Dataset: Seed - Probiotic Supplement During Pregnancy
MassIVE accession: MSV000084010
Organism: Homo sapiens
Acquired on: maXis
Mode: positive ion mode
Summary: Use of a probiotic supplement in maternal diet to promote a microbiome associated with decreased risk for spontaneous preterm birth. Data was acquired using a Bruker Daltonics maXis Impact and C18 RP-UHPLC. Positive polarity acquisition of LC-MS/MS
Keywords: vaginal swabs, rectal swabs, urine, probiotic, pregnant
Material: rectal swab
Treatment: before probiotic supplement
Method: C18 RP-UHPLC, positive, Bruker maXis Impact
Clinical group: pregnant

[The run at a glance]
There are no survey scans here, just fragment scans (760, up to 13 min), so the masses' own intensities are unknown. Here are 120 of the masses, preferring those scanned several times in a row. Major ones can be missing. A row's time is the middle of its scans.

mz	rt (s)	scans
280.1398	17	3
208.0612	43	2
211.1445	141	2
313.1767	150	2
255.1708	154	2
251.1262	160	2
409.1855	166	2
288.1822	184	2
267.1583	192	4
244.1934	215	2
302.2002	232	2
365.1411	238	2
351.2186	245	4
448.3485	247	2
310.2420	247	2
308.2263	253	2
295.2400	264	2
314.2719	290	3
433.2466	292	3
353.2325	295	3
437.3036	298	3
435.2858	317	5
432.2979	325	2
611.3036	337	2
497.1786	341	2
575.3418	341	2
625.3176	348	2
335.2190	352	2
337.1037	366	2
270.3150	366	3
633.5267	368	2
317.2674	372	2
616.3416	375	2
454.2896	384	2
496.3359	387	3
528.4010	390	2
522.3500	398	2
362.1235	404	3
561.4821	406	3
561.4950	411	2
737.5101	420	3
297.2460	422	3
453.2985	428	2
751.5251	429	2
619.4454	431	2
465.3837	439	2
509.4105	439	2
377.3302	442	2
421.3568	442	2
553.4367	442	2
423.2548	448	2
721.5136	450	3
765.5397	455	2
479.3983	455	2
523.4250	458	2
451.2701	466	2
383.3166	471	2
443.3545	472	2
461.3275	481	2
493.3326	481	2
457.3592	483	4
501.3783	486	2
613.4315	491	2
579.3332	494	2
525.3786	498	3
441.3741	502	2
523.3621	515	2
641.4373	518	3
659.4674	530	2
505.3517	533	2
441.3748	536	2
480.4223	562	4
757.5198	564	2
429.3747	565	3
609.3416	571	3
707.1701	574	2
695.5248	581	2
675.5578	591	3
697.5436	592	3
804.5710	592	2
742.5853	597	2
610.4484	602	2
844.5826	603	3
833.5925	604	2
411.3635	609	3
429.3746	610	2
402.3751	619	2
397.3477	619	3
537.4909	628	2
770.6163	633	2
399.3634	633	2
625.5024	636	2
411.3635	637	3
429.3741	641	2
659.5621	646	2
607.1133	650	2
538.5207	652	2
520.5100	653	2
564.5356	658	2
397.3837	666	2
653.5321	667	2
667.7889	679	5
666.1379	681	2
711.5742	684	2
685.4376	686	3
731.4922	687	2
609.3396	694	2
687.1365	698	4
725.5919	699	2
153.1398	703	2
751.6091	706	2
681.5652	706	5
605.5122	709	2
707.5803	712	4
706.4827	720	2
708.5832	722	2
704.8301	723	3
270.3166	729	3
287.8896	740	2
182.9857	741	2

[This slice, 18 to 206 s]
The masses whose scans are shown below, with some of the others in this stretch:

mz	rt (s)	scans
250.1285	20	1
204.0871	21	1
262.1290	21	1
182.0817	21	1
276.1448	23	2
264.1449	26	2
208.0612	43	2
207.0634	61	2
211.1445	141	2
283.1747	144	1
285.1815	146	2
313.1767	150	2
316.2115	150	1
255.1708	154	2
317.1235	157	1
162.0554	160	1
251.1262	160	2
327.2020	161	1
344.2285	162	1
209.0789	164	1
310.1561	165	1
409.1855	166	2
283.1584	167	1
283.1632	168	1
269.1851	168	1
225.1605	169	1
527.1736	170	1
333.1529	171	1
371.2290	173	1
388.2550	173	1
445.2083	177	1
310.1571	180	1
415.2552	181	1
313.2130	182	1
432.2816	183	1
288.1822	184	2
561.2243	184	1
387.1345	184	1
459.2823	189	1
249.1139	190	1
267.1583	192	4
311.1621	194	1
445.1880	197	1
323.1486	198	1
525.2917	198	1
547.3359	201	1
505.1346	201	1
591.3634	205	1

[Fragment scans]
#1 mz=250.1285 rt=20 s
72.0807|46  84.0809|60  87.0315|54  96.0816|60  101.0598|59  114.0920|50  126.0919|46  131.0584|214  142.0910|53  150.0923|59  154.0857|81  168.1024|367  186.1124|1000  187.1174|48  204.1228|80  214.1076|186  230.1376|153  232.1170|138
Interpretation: C10H20NO6+; most likely C10H19NO6 as [M+H]+. No structure assigned. Class: Carboxylic acids and derivatives.
Structure candidates for C10H19NO6 [M+H]+, most likely first:
  CC(C)C(NCC(=O)C(O)C(O)CO)C(=O)O, p=0.30
  O=C(O)CCCCNCC1(O)OCC(O)C1O, p=0.08
  something else, p=0.62
Fragment ions:
  72.0807: C4H10N+ loss of C6H10O6
  84.0809: C5H10N+ loss of C5H10O6
  96.0816: C6H10N+ loss of C4H10O6
  101.0598: C5H9O2+ loss of C5H11NO4
  114.0920: C6H12NO+ loss of C4H8O5
  126.0919: C7H12NO+ loss of C3H8O5
  150.0923: C9H12NO+
  154.0857: C8H12NO2+
  168.1024: C9H14NO2+
  186.1124: C9H16NO3+ loss of CH2O2 + H2O
  204.1228: C9H18NO4+ loss of CH2O2
  214.1076: C10H16NO4+ loss of 2 H2O
  232.1170: C10H18NO5+ loss of H2O

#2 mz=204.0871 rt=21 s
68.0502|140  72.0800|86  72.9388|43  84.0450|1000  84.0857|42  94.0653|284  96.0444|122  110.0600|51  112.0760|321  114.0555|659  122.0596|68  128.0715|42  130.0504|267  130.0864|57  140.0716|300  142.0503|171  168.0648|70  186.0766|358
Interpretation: The ion is C8H14NO5+. Class: Carboxylic acids and derivatives.
Fragment ions:
  68.0502: C4H6N+ loss of C4H8O5
  72.0800: C4H10N+ loss of C4H4O5
  84.0450: C4H6NO+ loss of C4H8O4
  94.0653: C6H8N+ loss of C2H6O5
  96.0444: C5H6NO+ loss of C3H8O4
  110.0600: C6H8NO+ loss of C2H6O4
  112.0760: C6H10NO+ loss of C2H4O4
  114.0555: C5H8NO2+ loss of C3H6O3
  122.0596: C7H8NO+
  128.0715: C6H10NO2+ loss of C2H4O3
  130.0504: C5H8NO3+ loss of C3H6O2
  130.0864: C6H12NO2+ loss of C2H2O3
  140.0716: C7H10NO2+ loss of CH2O2 + H2O
  142.0503: C6H8NO3+ loss of C2H6O2
  168.0648: C8H10NO3+ loss of 2 H2O
  186.0766: C8H12NO4+ loss of H2O

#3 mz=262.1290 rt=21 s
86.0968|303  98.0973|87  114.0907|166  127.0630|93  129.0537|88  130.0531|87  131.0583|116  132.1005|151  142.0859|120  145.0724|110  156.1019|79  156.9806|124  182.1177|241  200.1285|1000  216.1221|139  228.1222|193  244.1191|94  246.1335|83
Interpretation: The ion is C11H20NO6+. Class: Carboxylic acids and derivatives.
Fragment ions:
  86.0968: C5H12N+ loss of C6H8O6
  98.0973: C6H12N+ loss of C5H8O6
  114.0907: C6H12NO+ loss of C5H8O5
  129.0537: C6H9O3+ loss of C5H11NO3
  142.0859: C7H12NO2+ loss of C4H8O4
  156.1019: C8H14NO2+ loss of C3H6O4
  182.1177: C10H16NO2+ loss of CH4O4
  200.1285: C10H18NO3+ loss of CH2O3
  216.1221: C10H18NO4+ loss of CH2O2
  244.1191: C11H18NO5+ loss of H2O

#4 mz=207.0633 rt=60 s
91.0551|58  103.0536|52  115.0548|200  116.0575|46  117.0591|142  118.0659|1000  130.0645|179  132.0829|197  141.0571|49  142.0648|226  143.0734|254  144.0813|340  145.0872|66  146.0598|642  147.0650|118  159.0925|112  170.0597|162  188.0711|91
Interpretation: By mass alone: 91.0551 C7H7+. Formula: undetermined. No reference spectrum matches.

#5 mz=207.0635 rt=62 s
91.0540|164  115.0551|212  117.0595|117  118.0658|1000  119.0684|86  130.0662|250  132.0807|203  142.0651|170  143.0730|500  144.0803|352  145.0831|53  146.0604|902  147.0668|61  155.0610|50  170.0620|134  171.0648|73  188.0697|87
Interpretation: By mass alone: 130.0662 C9H8N+. Formula: undetermined. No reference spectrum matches.

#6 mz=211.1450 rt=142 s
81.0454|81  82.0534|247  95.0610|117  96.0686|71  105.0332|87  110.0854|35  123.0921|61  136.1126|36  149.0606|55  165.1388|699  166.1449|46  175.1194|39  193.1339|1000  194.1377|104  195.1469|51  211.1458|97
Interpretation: C11H19N2O2+; most likely C11H18N2O2 as [M+H]+. No structure assigned. Class: Fatty Acyls.
Structure candidates for C11H18N2O2 [M+H]+, most likely first:
  8-(1H-imidazol-5-yl)octanoic acid, O=C(O)CCCCCCCc1cnc[nH]1, p=0.44
  something else, p=0.56
Fragment ions:
  81.0454: C4H5N2+ loss of C7H14O2
  95.0610: C5H7N2+ loss of C6H12O2
  105.0332: C7H5O+
  123.0921: C7H11N2+ loss of C4H8O2
  165.1388: C10H17N2+ loss of CH2O2
  193.1339: C11H17N2O+ loss of H2O
  211.1458: C11H19N2O2+ precursor

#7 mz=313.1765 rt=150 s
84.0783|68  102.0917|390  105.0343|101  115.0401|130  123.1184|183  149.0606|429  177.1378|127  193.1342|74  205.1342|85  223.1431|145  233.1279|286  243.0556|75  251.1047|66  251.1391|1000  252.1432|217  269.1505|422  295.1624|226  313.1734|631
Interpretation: Best ion formula, uncertain: C15H25N2O5+. This scan alone may not settle the call.
Fragment ions:
  102.0917: C5H12NO+
  105.0343: C7H5O+
  115.0401: C5H7O3+ loss of C10H18N2O2
  123.1184: C9H15+ loss of C6H10N2O5
  149.0606: C9H9O2+ loss of C6H16N2O3
  177.1378: C11H17N2+ loss of C4H8O5
  193.1342: C11H17N2O+ loss of C4H8O4
  205.1342: C12H17N2O+ loss of C3H8O4
  223.1431: C12H19N2O2+ loss of C3H6O3
  233.1279: C13H17N2O2+
  251.1047: C12H15N2O4+
  251.1391: C13H19N2O3+ loss of C2H6O2
  269.1505: C13H21N2O4+ loss of C2H4O
  313.1734: C15H25N2O5+ precursor

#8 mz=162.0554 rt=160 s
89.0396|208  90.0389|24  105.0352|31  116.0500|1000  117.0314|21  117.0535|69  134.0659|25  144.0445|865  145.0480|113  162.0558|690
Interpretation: C9H8NO2+; most likely C9H7NO2 as [M+H]+. No structure assigned. Class: Quinolines and derivatives.
Fragment ions:
  89.0396: C7H5+ loss of C2H3NO2
  116.0500: C8H6N+ loss of CH2O2
  144.0445: C9H6NO+ loss of H2O
  162.0558: C9H8NO2+ precursor

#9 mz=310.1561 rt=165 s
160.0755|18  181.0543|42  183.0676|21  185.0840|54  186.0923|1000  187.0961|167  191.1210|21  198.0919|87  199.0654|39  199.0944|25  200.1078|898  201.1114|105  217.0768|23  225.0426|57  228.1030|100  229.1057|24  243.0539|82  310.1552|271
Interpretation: C18H20N3O2+; most likely C18H19N3O2 as [M+H]+. No structure assigned. Class: Indoles and derivatives.
Structure candidates for C18H19N3O2 [M+H]+, most likely first:
  Cc1nccn1CC1CCc2c(c3cccc(O)c3n2C)C1=O, p=0.27
  Cc1nccn1CC1CCc2c(c3ccc(O)cc3n2C)C1=O, p=0.13
  Cc1nccn1CC1CCc2c(c3cc(O)ccc3n2C)C1=O, p=0.10
  something else, p=0.50
Fragment ions:
  186.0923: C12H12NO+ loss of C6H8N2O
  198.0919: C13H12NO+ loss of C5H8N2O
  200.1078: C13H14NO+ loss of C5H6N2O
  228.1030: C14H14NO2+ loss of C4H6N2
  310.1552: C18H20N3O2+ precursor

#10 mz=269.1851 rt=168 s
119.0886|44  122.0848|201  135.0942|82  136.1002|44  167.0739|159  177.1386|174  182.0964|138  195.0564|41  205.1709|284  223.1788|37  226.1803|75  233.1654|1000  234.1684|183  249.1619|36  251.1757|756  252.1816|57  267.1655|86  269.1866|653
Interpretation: Best ion formula, uncertain: C14H25N2O3+.
Fragment ions:
  177.1386: C11H17N2+ loss of C3H8O3
  205.1709: C13H21N2+ loss of CH2O2 + H2O
  226.1803: C13H24NO2+ loss of HNCO
  233.1654: C14H21N2O+ loss of 2 H2O
  251.1757: C14H23N2O2+ loss of H2O
  269.1866: C14H25N2O3+ precursor

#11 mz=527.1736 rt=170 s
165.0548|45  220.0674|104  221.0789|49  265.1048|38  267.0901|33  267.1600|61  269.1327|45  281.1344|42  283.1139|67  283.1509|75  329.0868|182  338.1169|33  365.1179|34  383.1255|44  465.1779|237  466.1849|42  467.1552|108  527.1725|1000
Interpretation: C22H32NaO13+; most likely C22H32O13 as [M+Na]+. No structure assigned. Class: Saccharolipids.
Structure candidates for C22H32O13 [M+Na]+, most likely first:
  COc1cc(CC(O)CO)ccc1OC1OC(COC(=O)CC(C)(O)CC(=O)O)C(O)C(O)C1O (in silico), p=0.16
  something else, p=0.84
Fragment ions:
  165.0548: C9H9O3+
  221.0789: C10H14NaO4+
  265.1048: C12H18NaO5+
  267.1600: C15H23O4+
  465.1779: C21H30NaO10+ loss of CH2O3
  527.1725: C22H32NaO13+ precursor

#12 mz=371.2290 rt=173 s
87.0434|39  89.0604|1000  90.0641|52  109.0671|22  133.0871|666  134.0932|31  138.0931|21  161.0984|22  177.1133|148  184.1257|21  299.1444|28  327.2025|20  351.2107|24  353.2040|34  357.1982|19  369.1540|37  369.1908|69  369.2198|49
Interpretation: Best structure, with high confidence: Octaethylene glycol, OCCOCCOCCOCCOCCOCCOCCOCCO (C16H34O9, [M+H]+). Class: Organooxygen compounds.
Structure candidates for C16H34O9 [M+H]+, most likely first:
  Octaethylene glycol, OCCOCCOCCOCCOCCOCCOCCOCCO, p=0.90
  something else, p=0.10
Fragment ions:
  89.0604: C4H9O2+ from *CCOCCO
  133.0871: C6H13O3+ from *CCOCCOCCO
  177.1133: C8H17O4+ from *CCOCCOCCOCCO

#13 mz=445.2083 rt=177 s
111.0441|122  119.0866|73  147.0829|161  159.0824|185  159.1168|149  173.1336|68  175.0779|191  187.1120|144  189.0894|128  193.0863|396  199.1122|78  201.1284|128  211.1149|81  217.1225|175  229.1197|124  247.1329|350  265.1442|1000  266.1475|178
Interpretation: [M+H]+ of C21H32O10; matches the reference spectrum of CC(C=CC1(O)C2(C)COC1(C)CC(OC1OC(CO)C(O)C(O)C1O)C2)=CC(=O)O. Isomers are not excluded. Class: Prenol lipids.
Fragment ions:
  111.0441: C6H7O2+
  119.0866: C9H11+
  159.0824: C11H11O+
  159.1168: C12H15+
  173.1336: C13H17+
  187.1120: C13H15O+
  193.0863: C11H13O3+
  199.1122: C14H15O+
  201.1284: C14H17O+
  217.1225: C14H17O2+
  247.1329: C15H19O3+ loss of C6H14O7
  265.1442: C15H21O4+ loss of C6H12O6

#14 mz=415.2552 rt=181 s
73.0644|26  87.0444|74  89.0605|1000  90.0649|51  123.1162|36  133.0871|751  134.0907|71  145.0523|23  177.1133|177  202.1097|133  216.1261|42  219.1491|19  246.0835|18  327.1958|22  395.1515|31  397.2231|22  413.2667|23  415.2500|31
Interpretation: [M+H]+ of C18H38O10. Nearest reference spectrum Nonaethylene glycol, OCCOCCOCCOCCOCCOCCOCCOCCOCCO; the fit is partial, so an isomer is as likely. Class: Organic oxygen compounds > Organooxygen compounds.
Fragment ions:
  87.0444: C4H7O2+
  89.0605: C4H9O2+
  133.0871: C6H13O3+
  177.1133: C8H17O4+
  415.2500: C18H39O10+ precursor

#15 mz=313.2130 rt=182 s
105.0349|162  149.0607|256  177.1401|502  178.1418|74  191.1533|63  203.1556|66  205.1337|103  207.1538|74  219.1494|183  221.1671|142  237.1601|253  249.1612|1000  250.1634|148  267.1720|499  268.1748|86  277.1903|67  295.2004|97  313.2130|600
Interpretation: Best formula C16H28N2O4 as [M+H]+; not identified further.
Fragment ions:
  105.0349: C7H5O+
  149.0607: C9H9O2+
  177.1401: C11H17N2+ loss of C5H12O4
  191.1533: C12H19N2+ loss of C4H10O4
  203.1556: C13H19N2+
  219.1494: C13H19N2O+
  221.1671: C13H21N2O+ loss of C3H8O3
  237.1601: C13H21N2O2+ loss of C3H8O2
  249.1612: C14H21N2O2+
  267.1720: C14H23N2O3+ loss of C2H6O
  277.1903: C16H25N2O2+ loss of 2 H2O
  295.2004: C16H27N2O3+ loss of H2O
  313.2130: C16H29N2O4+ precursor

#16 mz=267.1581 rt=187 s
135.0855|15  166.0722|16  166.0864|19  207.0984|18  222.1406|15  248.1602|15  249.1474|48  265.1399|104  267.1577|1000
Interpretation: Best ion formula, uncertain: C15H23O4+. This scan alone may not settle the call.

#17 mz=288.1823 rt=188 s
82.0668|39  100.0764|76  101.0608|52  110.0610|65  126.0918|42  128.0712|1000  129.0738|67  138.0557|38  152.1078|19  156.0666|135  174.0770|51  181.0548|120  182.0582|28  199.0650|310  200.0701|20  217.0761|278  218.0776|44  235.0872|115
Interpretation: C14H26NO5+; most likely C14H25NO5 as [M+H]+. No structure assigned.
Structure candidates for C14H25NO5 [M+H]+, most likely first:
  CC(C)(C)OC(=O)N1CCCC(C(=O)OCCCO)C1 (in silico), p=0.09
  COCCOC(=O)C1CCCN(C(=O)OC(C)(C)C)C1 (in silico), p=0.05
  something else, p=0.86
Fragment ions:
  100.0764: C5H10NO+ loss of C9H16O4
  101.0608: C5H9O2+ loss of C9H17NO3
  110.0610: C6H8NO+ loss of C8H18O4
  126.0918: C7H12NO+ loss of C7H14O4
  128.0712: C6H10NO2+ loss of C8H16O3
  156.0666: C7H10NO3+ loss of C7H16O2
  174.0770: C7H12NO4+ loss of C7H14O

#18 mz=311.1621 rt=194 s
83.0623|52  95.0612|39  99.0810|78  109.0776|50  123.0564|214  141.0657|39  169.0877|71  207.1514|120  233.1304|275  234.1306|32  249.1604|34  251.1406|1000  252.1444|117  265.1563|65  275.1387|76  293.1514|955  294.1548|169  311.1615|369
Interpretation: C15H23N2O5+; most likely C15H22N2O5 as [M+H]+. No structure assigned.
Fragment ions:
  99.0810: C6H11O+
  109.0776: C6H9N2+
  123.0564: C6H7N2O+ loss of C9H16O4
  169.0877: C9H13O3+ loss of C6H10N2O2
  207.1514: C12H19N2O+ loss of C3H4O4
  233.1304: C13H17N2O2+ loss of C2H6O3
  251.1406: C13H19N2O3+ loss of C2H4O2
  265.1563: C14H21N2O3+ loss of CH2O2
  275.1387: C15H19N2O3+ loss of 2 H2O
  293.1514: C15H21N2O4+ loss of H2O
  311.1615: C15H23N2O5+ precursor

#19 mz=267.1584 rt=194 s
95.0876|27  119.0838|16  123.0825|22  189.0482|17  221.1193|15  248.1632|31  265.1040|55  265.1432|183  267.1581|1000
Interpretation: The ion is C15H23O4+. This scan alone may not settle the call.

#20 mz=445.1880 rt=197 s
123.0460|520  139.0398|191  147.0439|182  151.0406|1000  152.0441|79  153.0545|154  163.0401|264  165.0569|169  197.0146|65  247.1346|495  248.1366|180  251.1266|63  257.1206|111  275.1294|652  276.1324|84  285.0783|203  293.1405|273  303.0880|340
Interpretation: The ion is C24H29O8+.
Fragment ions:
  139.0398: C7H7O3+
  147.0439: C9H7O2+
  151.0406: C8H7O3+
  153.0545: C8H9O3+
  163.0401: C9H7O3+
  247.1346: C15H19O3+ loss of C9H10O5
  251.1266: C14H19O4+ loss of C10H10O4
  275.1294: C16H19O4+ loss of C8H10O4
  285.0783: C16H13O5+ loss of C8H16O3
  293.1405: C16H21O5+ loss of C8H8O3
  303.0880: C16H15O6+ loss of C8H14O2

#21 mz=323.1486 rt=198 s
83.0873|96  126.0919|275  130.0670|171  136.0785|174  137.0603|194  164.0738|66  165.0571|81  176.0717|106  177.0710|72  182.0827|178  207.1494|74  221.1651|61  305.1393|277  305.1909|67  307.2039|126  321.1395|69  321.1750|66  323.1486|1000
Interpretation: Neutral losses: H2O to 305.1393. By mass alone: 83.0873 C6H11+. Formula: undetermined. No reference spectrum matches.

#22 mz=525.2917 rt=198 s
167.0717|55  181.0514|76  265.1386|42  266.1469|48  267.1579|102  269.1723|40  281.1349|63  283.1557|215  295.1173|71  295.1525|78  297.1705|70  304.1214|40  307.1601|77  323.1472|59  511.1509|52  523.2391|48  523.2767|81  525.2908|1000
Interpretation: Best ion formula, uncertain: C22H46NaO12+. This ion alone may not settle the call.

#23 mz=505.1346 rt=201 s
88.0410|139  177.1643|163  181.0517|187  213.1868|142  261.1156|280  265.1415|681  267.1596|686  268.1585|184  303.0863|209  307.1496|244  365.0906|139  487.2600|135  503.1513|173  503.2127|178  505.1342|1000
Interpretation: The ion is C22H26NaO12+. This scan alone may not settle the call.

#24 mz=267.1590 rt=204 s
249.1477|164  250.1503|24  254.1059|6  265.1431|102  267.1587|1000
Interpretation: Tentatively Brassylic acid, O=C(O)CCCCCCCCCCCC(=O)O or a related isomer (C13H24O4, [M+Na]+).
Structure candidates for C13H24O4 [M+Na]+, most likely first:
  Brassylic acid, O=C(O)CCCCCCCCCCCC(=O)O, p=0.41
  7-Megastigmene-3,5,6,9-tetraol, CC(O)C=CC1(O)C(C)(C)CC(O)CC1(C)O, p=0.03
  something else, p=0.56
Fragment ions:
  249.1477: C13H22NaO3+ loss of H2O
  267.1587: C13H24NaO4+ precursor

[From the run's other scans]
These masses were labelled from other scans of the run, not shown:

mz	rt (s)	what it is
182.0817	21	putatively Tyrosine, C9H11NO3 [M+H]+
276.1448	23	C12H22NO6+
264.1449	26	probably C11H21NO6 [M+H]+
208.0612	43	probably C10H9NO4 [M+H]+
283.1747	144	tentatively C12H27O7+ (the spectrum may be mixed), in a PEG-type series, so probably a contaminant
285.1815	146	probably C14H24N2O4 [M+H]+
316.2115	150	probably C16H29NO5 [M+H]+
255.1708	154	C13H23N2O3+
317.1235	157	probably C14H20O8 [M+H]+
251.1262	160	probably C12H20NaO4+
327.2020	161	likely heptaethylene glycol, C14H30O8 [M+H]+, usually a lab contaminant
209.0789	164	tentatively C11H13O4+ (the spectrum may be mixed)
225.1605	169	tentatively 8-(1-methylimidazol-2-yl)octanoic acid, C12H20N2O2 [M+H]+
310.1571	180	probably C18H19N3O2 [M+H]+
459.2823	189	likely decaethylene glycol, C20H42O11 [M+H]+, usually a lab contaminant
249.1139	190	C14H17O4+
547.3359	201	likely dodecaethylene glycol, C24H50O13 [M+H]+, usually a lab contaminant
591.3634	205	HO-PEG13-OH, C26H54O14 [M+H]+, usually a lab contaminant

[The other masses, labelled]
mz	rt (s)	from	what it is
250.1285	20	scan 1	probably C10H19NO6 [M+H]+
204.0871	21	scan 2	C8H14NO5+
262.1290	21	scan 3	C11H20NO6+
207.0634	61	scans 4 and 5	no label
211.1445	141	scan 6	probably C11H18N2O2 [M+H]+
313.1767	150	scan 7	tentatively C15H25N2O5+
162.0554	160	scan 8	probably C9H7NO2 [M+H]+
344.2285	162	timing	probably [M+NH4]+ of the molecule that gives 327.2020 (likely heptaethylene glycol), usually a lab contaminant
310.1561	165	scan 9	probably C18H19N3O2 [M+H]+
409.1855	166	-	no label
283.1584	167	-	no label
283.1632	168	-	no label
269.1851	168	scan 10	tentatively C14H25N2O3+
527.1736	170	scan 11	probably C22H32O13 [M+Na]+
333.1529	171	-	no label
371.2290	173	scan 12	Octaethylene glycol, C16H34O9 [M+H]+, usually a lab contaminant
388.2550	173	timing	probably [M+NH4]+ of the molecule that gives 371.2290 (Octaethylene glycol), usually a lab contaminant
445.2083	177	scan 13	putatively CC(C=CC1(O)C2(C)COC1(C)CC(OC1OC(CO)C(O)C(O)C1O)C2)=CC(=O)O or an isomer, C21H32O10 [M+H]+
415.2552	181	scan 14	tentatively Nonaethylene glycol or an isomer, C18H38O10 [M+H]+, usually a lab contaminant
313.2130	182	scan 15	probably C16H28N2O4 [M+H]+
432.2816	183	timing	probably [M+NH4]+ of the molecule that gives 415.2552 (tentatively Nonaethylene glycol or an isomer), usually a lab contaminant
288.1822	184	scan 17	probably C14H25NO5 [M+H]+
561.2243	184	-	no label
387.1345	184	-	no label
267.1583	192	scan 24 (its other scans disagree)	tentatively Brassylic acid or an isomer, C13H24O4 [M+Na]+, usually a lab contaminant
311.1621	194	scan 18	probably C15H22N2O5 [M+H]+
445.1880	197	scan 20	C24H29O8+
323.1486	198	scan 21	no label
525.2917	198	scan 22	tentatively C22H46NaO12+
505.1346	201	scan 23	probably C22H26NaO12+

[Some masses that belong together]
- At 161 s, 2 masses probably come from one molecule, likely heptaethylene glycol (C14H30O8), usually a lab contaminant: 327.2020 [M+H]+ and 344.2285 [M+NH4]+.
- At 173 s, 2 masses probably come from one molecule, Octaethylene glycol (C16H34O9), usually a lab contaminant: 371.2290 [M+H]+ and 388.2550 [M+NH4]+.
- At 181 s, 2 masses probably come from one molecule, tentatively Nonaethylene glycol or an isomer (C18H38O10), usually a lab contaminant: 415.2552 [M+H]+ and 432.2816 [M+NH4]+.